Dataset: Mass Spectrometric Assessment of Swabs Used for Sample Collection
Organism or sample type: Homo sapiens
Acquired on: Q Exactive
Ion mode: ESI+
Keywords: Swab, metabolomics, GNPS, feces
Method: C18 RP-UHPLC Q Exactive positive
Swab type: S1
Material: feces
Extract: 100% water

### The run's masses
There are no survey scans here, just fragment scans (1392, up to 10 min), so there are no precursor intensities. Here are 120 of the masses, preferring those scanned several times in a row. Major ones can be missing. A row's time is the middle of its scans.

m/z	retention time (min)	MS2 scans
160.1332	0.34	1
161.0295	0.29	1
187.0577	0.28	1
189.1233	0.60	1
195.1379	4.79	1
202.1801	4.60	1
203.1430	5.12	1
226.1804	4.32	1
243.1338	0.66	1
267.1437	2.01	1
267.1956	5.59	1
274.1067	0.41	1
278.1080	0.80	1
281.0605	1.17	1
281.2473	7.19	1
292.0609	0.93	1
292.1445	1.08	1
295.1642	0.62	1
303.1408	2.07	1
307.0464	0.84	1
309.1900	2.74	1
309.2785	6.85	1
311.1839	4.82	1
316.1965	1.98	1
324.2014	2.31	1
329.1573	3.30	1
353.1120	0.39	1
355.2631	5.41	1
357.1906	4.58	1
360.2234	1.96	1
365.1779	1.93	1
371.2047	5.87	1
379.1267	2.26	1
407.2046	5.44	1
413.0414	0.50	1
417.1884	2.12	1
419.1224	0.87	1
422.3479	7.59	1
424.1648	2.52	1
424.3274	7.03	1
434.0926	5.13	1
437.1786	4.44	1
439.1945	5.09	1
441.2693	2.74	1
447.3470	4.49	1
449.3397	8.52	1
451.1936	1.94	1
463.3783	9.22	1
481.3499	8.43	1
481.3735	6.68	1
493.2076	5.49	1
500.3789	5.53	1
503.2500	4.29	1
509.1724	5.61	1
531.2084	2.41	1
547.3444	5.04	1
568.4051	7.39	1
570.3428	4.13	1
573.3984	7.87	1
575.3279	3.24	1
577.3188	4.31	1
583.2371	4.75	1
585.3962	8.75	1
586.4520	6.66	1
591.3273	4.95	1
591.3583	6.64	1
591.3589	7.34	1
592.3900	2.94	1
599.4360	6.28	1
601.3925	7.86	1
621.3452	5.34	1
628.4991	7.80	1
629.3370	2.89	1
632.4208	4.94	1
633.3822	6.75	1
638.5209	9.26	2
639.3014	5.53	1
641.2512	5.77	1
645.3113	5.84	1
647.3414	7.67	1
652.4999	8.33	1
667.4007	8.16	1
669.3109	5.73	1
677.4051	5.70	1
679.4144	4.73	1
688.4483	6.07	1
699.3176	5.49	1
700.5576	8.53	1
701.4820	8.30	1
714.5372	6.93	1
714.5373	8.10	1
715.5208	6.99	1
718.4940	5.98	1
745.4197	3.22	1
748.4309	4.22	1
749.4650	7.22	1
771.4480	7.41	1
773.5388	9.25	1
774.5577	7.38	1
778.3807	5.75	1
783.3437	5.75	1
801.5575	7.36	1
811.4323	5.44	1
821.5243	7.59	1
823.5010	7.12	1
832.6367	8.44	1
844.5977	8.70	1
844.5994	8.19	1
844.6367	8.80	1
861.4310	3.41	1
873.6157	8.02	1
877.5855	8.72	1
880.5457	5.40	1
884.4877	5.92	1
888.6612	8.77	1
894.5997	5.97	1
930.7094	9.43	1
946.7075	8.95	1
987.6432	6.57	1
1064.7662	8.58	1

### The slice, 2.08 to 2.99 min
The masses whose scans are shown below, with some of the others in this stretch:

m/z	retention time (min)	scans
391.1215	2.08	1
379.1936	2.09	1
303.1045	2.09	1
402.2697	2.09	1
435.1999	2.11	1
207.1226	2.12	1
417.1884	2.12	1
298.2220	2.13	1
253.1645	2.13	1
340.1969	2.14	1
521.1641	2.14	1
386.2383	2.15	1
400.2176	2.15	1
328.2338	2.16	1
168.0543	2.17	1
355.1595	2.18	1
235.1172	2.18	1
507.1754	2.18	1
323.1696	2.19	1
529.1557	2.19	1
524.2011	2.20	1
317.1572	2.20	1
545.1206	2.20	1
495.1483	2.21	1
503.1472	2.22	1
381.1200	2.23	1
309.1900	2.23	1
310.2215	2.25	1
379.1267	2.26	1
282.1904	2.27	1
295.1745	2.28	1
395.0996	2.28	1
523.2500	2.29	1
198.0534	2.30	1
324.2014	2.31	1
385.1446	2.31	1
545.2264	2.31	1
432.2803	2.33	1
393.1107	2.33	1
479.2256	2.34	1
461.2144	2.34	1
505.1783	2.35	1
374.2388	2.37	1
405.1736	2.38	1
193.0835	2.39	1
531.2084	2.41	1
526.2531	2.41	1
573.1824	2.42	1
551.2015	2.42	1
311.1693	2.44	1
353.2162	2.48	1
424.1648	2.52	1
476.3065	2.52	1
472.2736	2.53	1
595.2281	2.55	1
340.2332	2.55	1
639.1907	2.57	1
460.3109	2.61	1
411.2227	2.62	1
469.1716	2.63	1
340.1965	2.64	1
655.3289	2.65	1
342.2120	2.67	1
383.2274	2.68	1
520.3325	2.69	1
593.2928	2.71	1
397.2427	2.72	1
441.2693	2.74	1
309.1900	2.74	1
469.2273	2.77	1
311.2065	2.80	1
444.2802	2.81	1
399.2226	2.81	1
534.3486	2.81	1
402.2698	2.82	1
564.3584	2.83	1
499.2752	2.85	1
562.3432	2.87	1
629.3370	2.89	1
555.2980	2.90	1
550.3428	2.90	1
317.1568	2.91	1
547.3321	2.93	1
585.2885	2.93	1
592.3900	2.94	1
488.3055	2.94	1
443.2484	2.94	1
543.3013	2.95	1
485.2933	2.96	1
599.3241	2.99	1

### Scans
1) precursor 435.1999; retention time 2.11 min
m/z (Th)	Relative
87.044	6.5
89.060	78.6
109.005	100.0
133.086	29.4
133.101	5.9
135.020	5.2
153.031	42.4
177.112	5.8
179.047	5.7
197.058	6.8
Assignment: By mass alone: 89.060 C4H9O2+, 87.044 C4H7O2+. Commonly read as 89.060 (polyethylene glycol unit), though other structures fit.

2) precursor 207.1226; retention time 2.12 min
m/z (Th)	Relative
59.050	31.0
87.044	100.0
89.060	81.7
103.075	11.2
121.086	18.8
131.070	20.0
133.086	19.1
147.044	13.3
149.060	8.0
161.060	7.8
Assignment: [M+H]+ of C9H18O5; a weak lead is methyl 3-[2-(2-methoxyethoxy)ethoxy]propanoate, COCCOCCOCCC(=O)OC or something close to it.
Candidates for C9H18O5 [M+H]+, with the chance of each:
  methyl 3-[2-(2-methoxyethoxy)ethoxy]propanoate, COCCOCCOCCC(=O)OC (0.37)
  not listed (0.63)

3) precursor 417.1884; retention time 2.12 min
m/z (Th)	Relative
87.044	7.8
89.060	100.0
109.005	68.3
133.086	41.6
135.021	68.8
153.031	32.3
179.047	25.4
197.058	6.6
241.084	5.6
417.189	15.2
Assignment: By mass alone: 89.060 C4H9O2+, 87.044 C4H7O2+. Commonly read as 89.060 (polyethylene glycol unit), though other structures fit. Candidate ion formulas, none certain: C21H30NaO7+, score 0.32.

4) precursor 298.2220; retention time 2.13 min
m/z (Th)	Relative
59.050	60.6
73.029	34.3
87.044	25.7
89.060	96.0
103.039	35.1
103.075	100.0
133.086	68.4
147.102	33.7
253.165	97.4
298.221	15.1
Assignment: Mass differences fit C2H7N to 253.165. Best ion formula, uncertain: C13H32NO6+.
Candidates for C13H28O6 [M+NH4]+, with the chance of each:
  1,1-diethoxy-2-[2-[2-(2-methoxyethoxy)ethoxy]ethoxy]ethane, CCOC(COCCOCCOCCOC)OCC (0.12)
  not listed (0.88)

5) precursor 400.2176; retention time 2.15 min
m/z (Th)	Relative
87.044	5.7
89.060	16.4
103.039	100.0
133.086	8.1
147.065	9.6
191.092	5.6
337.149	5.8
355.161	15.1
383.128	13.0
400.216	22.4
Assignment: Mass differences fit C2H7N to 355.161. C16H34NO10+; most likely C16H30O10 as [M+NH4]+. No structure assigned.
Candidates for C16H30O10 [M+NH4]+, with the chance of each:
  COC(=O)CCOCCOCCOCCOCCOCCOCC(=O)O (0.18)
  CC(=O)OCCOCCOCCOCCOCCOCCOCC(=O)O (0.04)
  CCOC(=O)COCCOCCOCCOCCOCCOCC(=O)O (in silico) (0.03)
  not listed (0.75)

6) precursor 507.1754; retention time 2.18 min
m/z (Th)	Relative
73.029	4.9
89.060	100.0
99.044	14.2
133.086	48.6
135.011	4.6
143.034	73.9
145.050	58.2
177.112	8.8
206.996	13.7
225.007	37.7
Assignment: Best ion formula, uncertain: C18H35O14S+.

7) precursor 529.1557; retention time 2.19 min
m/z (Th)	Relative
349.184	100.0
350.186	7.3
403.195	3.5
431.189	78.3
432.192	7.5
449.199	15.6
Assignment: Mass differences fit SO3 to 449.199. Best ion formula, uncertain: C18H34NaO14S+. Another ion of the same compound would help confirm this.

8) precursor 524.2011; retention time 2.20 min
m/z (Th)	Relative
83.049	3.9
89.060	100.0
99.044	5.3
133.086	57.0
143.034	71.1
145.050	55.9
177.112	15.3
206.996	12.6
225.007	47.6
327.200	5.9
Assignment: Best ion formula, uncertain: C18H38NO14S+.
Candidates for C18H34O14S [M+NH4]+, with the chance of each:
  O=C(O)CC(C(=O)OCCOCCOCCOCCOCCOCCOCCO)S(=O)(=O)O (in silico) (0.09)
  O=C(CC(C(=O)O)S(=O)(=O)O)OCCOCCOCCOCCOCCOCCOCCO (in silico) (0.03)
  not listed (0.88)

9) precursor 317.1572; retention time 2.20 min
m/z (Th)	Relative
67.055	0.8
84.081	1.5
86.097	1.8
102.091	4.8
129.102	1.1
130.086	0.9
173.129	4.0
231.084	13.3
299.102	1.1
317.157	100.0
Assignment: By mass alone: 173.129 C8H17N2O2+, 129.102 C6H13N2O+, 102.091 C5H12NO+, 86.097 C5H12N+, 84.081 C5H10N+.

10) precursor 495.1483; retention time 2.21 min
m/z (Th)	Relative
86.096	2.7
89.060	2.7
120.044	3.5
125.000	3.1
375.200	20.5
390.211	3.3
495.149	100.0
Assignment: By mass alone: 89.060 C4H9O2+, 86.096 C5H12N+.

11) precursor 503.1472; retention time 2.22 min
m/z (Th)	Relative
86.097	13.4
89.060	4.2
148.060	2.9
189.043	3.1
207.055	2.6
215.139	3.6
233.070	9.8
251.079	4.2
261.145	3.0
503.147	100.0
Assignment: By mass alone: 89.060 C4H9O2+, 86.097 C5H12N+. Commonly read as 89.060 (polyethylene glycol unit), 86.097 (leucine or isoleucine immonium), though other structures fit.

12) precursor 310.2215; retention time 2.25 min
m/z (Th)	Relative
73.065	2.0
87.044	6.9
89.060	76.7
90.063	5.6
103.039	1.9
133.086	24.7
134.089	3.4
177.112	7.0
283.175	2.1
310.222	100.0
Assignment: By mass alone: 89.060 C4H9O2+, 87.044 C4H7O2+. Commonly read as 89.060 (polyethylene glycol unit), though other structures fit. Candidate ion formulas, none certain: C14H32NO6+, score 0.41.

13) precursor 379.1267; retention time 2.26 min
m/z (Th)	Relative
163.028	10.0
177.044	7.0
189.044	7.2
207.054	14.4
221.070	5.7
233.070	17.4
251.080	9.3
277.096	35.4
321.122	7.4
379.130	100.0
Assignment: Reads as metal adduct ion.

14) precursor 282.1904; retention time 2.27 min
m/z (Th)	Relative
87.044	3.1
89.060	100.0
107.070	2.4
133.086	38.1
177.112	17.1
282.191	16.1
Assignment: Likely 18-Crown-6, C1COCCOCCOCCOCCOCCO1 (C12H24O6, [M+NH4]+). Class: Organooxygen compounds.
Candidates for C12H24O6 [M+NH4]+, with the chance of each:
  18-Crown-6, C1COCCOCCOCCOCCOCCO1 (0.79)
  not listed (0.21)

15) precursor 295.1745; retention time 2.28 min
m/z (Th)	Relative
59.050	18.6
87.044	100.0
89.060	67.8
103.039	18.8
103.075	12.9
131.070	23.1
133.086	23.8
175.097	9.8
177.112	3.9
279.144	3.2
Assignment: C13H27O7+; most likely C13H26O7 as [M+H]+. No structure assigned.
Candidates for C13H26O7 [M+H]+, with the chance of each:
  COCCOCCOCCOCCOCCC(=O)OC (0.18)
  not listed (0.82)

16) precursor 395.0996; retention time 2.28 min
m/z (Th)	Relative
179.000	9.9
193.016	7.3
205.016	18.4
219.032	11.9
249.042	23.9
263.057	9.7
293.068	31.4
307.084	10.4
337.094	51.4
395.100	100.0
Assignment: Mass differences fit C5H8O4 to 263.057, C6H10O4 to 249.042.

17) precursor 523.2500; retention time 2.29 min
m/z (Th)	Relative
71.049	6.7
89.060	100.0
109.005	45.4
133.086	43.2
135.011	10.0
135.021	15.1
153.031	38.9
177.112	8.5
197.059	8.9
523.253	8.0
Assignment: C20H44O13P+; most likely C20H43O13P as [M+H]+. No structure assigned.
Candidates for C20H43O13P [M+H]+, with the chance of each:
  O=P(O)(O)CCOCCOCCOCCOCCOCCOCCOCCOCCOCCO (in silico) (0.22)
  not listed (0.78)

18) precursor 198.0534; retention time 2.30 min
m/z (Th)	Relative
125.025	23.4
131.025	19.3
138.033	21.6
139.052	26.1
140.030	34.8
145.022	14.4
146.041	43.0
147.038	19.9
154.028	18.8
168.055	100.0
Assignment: Mass differences fit C2H4O2 to 138.033.

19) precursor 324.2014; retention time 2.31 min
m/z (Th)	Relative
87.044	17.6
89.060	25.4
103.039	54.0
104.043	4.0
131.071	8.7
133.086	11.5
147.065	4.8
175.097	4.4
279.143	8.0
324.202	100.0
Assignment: Mass differences fit C2H7N to 279.143. Best ion formula, uncertain: C14H30NO7+. Another ion of the same compound would help confirm this.

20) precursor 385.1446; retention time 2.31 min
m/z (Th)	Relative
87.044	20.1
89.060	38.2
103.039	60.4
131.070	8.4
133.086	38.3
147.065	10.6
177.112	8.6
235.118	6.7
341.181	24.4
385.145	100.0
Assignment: Likely magnesium adduct ion: MgC15H25N2O8+.

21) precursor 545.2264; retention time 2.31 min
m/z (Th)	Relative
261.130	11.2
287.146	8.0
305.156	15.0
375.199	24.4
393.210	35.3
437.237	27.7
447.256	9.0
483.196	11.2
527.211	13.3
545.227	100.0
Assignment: No confident match or formula.

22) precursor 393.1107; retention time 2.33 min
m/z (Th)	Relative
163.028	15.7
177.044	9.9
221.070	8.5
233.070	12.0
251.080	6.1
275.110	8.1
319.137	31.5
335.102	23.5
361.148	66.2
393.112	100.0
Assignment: Unknown.

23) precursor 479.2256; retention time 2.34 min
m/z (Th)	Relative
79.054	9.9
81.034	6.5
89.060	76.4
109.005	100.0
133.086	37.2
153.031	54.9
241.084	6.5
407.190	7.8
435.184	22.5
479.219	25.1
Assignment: C18H40O12P+; most likely C18H39O12P as [M+H]+. No structure assigned.
Candidates for C18H39O12P [M+H]+, with the chance of each:
  O=P(O)(O)CCOCCOCCOCCOCCOCCOCCOCCOCCO (in silico) (0.16)
  tris[2-[2-(2-hydroxyethoxy)ethoxy]ethyl] phosphite, OCCOCCOCCOP(OCCOCCOCCO)OCCOCCOCCO (0.10)
  not listed (0.74)

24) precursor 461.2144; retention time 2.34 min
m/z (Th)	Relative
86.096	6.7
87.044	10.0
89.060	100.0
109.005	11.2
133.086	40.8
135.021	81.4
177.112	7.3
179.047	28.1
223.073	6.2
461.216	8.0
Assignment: Best ion formula, uncertain: C18H38O11P+. Another ion of the same compound would help confirm this.

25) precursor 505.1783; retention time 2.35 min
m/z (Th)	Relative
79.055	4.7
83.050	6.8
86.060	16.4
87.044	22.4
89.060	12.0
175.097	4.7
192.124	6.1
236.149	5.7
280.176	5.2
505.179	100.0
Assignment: By mass alone: 89.060 C4H9O2+, 87.044 C4H7O2+, 86.060 C4H8NO+, 83.050 C5H7O+, 79.055 C6H7+. Commonly read as 89.060 (polyethylene glycol unit), though other structures fit.

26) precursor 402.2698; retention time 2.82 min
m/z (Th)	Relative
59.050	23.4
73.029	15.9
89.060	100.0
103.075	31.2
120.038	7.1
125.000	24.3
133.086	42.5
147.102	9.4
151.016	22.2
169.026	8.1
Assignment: [M+NH4]+ of C17H36O9; best candidate, uncertain: COCCOCCOCCOCCOCCOCCOCCOCCO.
Candidates for C17H36O9 [M+NH4]+, with the chance of each:
  COCCOCCOCCOCCOCCOCCOCCOCCO (0.65)
  not listed (0.35)

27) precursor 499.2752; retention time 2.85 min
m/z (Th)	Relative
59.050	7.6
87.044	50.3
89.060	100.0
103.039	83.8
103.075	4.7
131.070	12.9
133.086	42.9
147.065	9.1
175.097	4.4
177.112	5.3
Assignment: C22H43O12+; most likely C22H42O12 as [M+H]+. No structure assigned.
Candidates for C22H42O12 [M+H]+, with the chance of each:
  O=C1COCCOCCOCCOCCOCCOCCOCCOCCOCCOCCO1 (in silico) (0.15)
  CC(C)(C)OC(=O)COCCOCCOCCOCCOCCOCCOCCOCC(=O)O (0.07)
  not listed (0.78)

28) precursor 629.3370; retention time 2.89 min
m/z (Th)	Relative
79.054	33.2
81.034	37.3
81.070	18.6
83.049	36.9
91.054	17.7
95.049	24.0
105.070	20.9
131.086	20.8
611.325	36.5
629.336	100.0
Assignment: By mass alone: 105.070 C8H9+, 95.049 C6H7O+, 83.049 C5H7O+, 81.034 C5H5O+, 79.054 C6H7+.

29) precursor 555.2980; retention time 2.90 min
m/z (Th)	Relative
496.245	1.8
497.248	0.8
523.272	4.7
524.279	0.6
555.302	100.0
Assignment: Mass differences fit CH4O to 523.272. C23H48NaO13+; most likely C23H48O13 as [M+Na]+. No structure assigned. Another ion of the same compound would help confirm this.

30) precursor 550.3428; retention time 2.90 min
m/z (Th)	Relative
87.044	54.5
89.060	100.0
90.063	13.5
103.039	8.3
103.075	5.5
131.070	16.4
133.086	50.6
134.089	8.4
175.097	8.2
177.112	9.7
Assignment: Elutes with scan 29, and together they fit one molecule, C23H48O13, as [M+Na]+ there and [M+NH4]+ here. That would make the ion C23H52NO13+.

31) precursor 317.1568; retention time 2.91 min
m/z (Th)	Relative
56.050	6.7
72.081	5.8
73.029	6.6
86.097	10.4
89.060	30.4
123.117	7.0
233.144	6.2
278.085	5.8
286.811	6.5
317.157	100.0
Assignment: By mass alone: 123.117 C9H15+, 89.060 C4H9O2+, 86.097 C5H12N+, 73.029 C3H5O2+, 56.050 C3H6N+. Commonly read as 89.060 (polyethylene glycol unit), 86.097 (leucine or isoleucine immonium), though other structures fit.

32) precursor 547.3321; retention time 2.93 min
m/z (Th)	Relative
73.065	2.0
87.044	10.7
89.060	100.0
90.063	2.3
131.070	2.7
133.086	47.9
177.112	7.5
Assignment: Likely dodecaethylene glycol, OCCOCCOCCOCCOCCOCCOCCOCCOCCOCCOCCOCCO or a close isomer (C24H50O13, [M+H]+).
Candidates for C24H50O13 [M+H]+, with the chance of each:
  dodecaethylene glycol, OCCOCCOCCOCCOCCOCCOCCOCCOCCOCCOCCOCCO (0.42)
  not listed (0.58)

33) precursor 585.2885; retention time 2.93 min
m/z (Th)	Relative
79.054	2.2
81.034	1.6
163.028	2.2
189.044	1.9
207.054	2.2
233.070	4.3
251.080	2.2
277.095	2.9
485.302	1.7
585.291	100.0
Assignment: Elutes with scan 32, and together they fit one molecule, C24H50O13, as [M+H]+ there and [M+K]+ here. So this ion is probably C24H50KO13+.

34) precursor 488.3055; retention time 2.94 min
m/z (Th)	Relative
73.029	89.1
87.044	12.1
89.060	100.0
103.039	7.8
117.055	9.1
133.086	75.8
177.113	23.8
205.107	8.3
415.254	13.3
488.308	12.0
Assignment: C21H46NO11+; most likely C21H42O11 as [M+NH4]+. No structure assigned.
Candidates, with the chance of each:
  CCOC(=O)CCOCCOCCOCCOCCOCCOCCOCCOCCO as [M+NH4]+ (0.27)
  OCCOCCOCCOCCOCCOCCOCCOCCOCCOCC1CO1 as [M+NH4]+ (0.07)
  NCOCCOCCOCCOCCOCCOCCOCCOCCOCCOCCO as [M+H]+ (0.03)
  O=CCCOCCOCCOCCOCCOCCOCCOCCOCCOCCO as [M+NH4]+ (in silico) (0.03)
  not listed (0.60)

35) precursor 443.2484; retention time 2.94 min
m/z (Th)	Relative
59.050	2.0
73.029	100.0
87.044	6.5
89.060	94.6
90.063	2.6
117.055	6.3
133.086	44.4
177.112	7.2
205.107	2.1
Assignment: C19H39O11+; most likely C19H38O11 as [M+H]+. No structure assigned.
Candidates for C19H38O11 [M+H]+, with the chance of each:
  O=COCCOCCOCCOCCOCCOCCOCCOCCOCCO (in silico) (0.17)
  O=C(O)CCOCCOCCOCCOCCOCCOCCOCCOCCO (0.05)
  not listed (0.78)

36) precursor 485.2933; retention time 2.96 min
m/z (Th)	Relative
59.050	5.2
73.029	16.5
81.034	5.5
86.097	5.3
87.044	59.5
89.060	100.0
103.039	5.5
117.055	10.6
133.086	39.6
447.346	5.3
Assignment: The ion is C22H45O11+.

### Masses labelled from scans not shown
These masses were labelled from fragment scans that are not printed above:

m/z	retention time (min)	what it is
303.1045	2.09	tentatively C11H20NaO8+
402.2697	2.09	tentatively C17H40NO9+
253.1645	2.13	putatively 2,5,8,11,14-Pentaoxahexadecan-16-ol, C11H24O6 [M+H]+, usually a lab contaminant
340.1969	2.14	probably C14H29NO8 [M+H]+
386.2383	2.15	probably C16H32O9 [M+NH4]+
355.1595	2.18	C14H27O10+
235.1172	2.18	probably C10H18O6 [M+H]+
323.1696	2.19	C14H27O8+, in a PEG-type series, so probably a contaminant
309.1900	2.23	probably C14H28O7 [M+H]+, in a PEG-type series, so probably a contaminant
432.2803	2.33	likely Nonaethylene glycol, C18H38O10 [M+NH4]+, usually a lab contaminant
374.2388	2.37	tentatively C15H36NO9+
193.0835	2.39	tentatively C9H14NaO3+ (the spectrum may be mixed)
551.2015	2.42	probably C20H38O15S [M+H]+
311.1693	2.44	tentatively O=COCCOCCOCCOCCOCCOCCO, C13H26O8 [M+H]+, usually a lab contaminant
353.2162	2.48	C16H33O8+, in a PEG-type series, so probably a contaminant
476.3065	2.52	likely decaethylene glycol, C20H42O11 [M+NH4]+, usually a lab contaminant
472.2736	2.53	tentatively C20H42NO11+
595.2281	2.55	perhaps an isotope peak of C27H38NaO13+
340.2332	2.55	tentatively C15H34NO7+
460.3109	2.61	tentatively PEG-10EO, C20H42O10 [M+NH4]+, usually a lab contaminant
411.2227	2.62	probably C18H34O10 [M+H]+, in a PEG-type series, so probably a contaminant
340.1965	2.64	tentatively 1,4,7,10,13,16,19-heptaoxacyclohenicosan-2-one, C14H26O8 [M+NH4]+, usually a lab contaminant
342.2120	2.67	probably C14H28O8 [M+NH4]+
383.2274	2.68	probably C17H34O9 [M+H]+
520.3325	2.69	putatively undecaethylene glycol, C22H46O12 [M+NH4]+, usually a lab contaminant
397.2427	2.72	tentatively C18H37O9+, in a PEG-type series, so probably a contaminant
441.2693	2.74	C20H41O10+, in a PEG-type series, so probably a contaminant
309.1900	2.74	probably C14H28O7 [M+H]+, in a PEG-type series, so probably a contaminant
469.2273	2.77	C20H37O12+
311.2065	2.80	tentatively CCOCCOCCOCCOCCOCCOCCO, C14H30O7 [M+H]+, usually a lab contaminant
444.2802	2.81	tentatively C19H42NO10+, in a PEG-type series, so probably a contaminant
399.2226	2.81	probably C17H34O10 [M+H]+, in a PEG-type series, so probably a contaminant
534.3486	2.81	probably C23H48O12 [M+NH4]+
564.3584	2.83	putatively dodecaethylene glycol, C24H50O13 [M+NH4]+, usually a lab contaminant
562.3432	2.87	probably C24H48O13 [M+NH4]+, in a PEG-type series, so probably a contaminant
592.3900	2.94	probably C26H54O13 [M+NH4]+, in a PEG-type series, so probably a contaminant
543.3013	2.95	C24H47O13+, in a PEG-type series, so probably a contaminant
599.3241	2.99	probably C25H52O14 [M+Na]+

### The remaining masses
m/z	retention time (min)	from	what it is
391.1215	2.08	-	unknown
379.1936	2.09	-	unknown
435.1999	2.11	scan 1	unknown
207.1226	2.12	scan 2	tentatively methyl 3-[2-(2-methoxyethoxy)ethoxy]propanoate or an isomer, C9H18O5 [M+H]+, usually a lab contaminant
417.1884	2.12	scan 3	unknown
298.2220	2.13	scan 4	tentatively C13H32NO6+
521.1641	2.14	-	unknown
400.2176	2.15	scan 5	probably C16H30O10 [M+NH4]+
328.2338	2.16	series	likely an ethoxylated polymer, in a series 44.026 Da apart in neutral mass
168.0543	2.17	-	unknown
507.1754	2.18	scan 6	tentatively C18H35O14S+
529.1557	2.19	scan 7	tentatively C18H34NaO14S+
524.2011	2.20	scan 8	tentatively C18H38NO14S+
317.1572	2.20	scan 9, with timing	probably [M+Na]+ of the molecule that gives 295.1745 (C13H26O7)
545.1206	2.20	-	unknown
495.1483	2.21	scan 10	unknown
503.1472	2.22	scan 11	unknown
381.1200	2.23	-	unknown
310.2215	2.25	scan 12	unknown
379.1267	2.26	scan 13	probably a metal adduct ion
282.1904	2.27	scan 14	likely 18-Crown-6, C12H24O6 [M+NH4]+, usually a lab contaminant
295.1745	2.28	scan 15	probably C13H26O7 [M+H]+
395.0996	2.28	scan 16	unknown
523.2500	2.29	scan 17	probably C20H43O13P [M+H]+
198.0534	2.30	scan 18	unknown
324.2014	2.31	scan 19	tentatively C14H30NO7+
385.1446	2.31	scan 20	probably a magnesium adduct ion
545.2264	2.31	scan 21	unknown
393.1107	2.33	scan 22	unknown
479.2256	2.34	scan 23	probably C18H39O12P [M+H]+
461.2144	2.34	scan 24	tentatively C18H38O11P+
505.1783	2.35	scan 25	unknown
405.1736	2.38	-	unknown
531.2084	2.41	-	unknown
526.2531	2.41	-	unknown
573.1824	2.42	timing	probably [M+Na]+ of the molecule that gives 551.2015 (C20H38O15S)
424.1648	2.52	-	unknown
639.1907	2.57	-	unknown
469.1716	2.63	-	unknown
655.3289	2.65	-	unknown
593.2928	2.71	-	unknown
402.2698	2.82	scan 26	tentatively COCCOCCOCCOCCOCCOCCOCCOCCO, C17H36O9 [M+NH4]+, usually a lab contaminant
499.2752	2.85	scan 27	probably C22H42O12 [M+H]+, in a PEG-type series, so probably a contaminant
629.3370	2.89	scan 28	unknown
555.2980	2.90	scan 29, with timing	probably [M+Na]+ of the molecule that gives 550.3428 (C23H48O13)
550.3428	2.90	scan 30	probably C23H48O13 [M+NH4]+
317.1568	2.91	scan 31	unknown
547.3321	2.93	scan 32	likely dodecaethylene glycol or an isomer, C24H50O13 [M+H]+, usually a lab contaminant
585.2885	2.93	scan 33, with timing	probably [M+K]+ of the molecule that gives 547.3321 (likely dodecaethylene glycol or an isomer), usually a lab contaminant
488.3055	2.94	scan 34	probably C21H42O11 [M+NH4]+, in a PEG-type series, so probably a contaminant
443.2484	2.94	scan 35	probably C19H38O11 [M+H]+, in a PEG-type series, so probably a contaminant
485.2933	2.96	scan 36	C22H45O11+

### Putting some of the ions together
- At 2.28 min, 2 masses probably come from one molecule, C13H26O7: 295.1745 [M+H]+ and 317.1572 [M+Na]+.
- At 2.42 min, 2 masses probably come from one molecule, C20H38O15S: 551.2015 [M+H]+ and 573.1824 [M+Na]+.
- At 2.90 min, 2 masses probably come from one molecule, C23H48O13: 550.3428 [M+NH4]+ and 555.2980 [M+Na]+.
- At 2.93 min, 2 masses probably come from one molecule, likely dodecaethylene glycol or an isomer (C24H50O13), usually a lab contaminant: 547.3321 [M+H]+ and 585.2885 [M+K]+.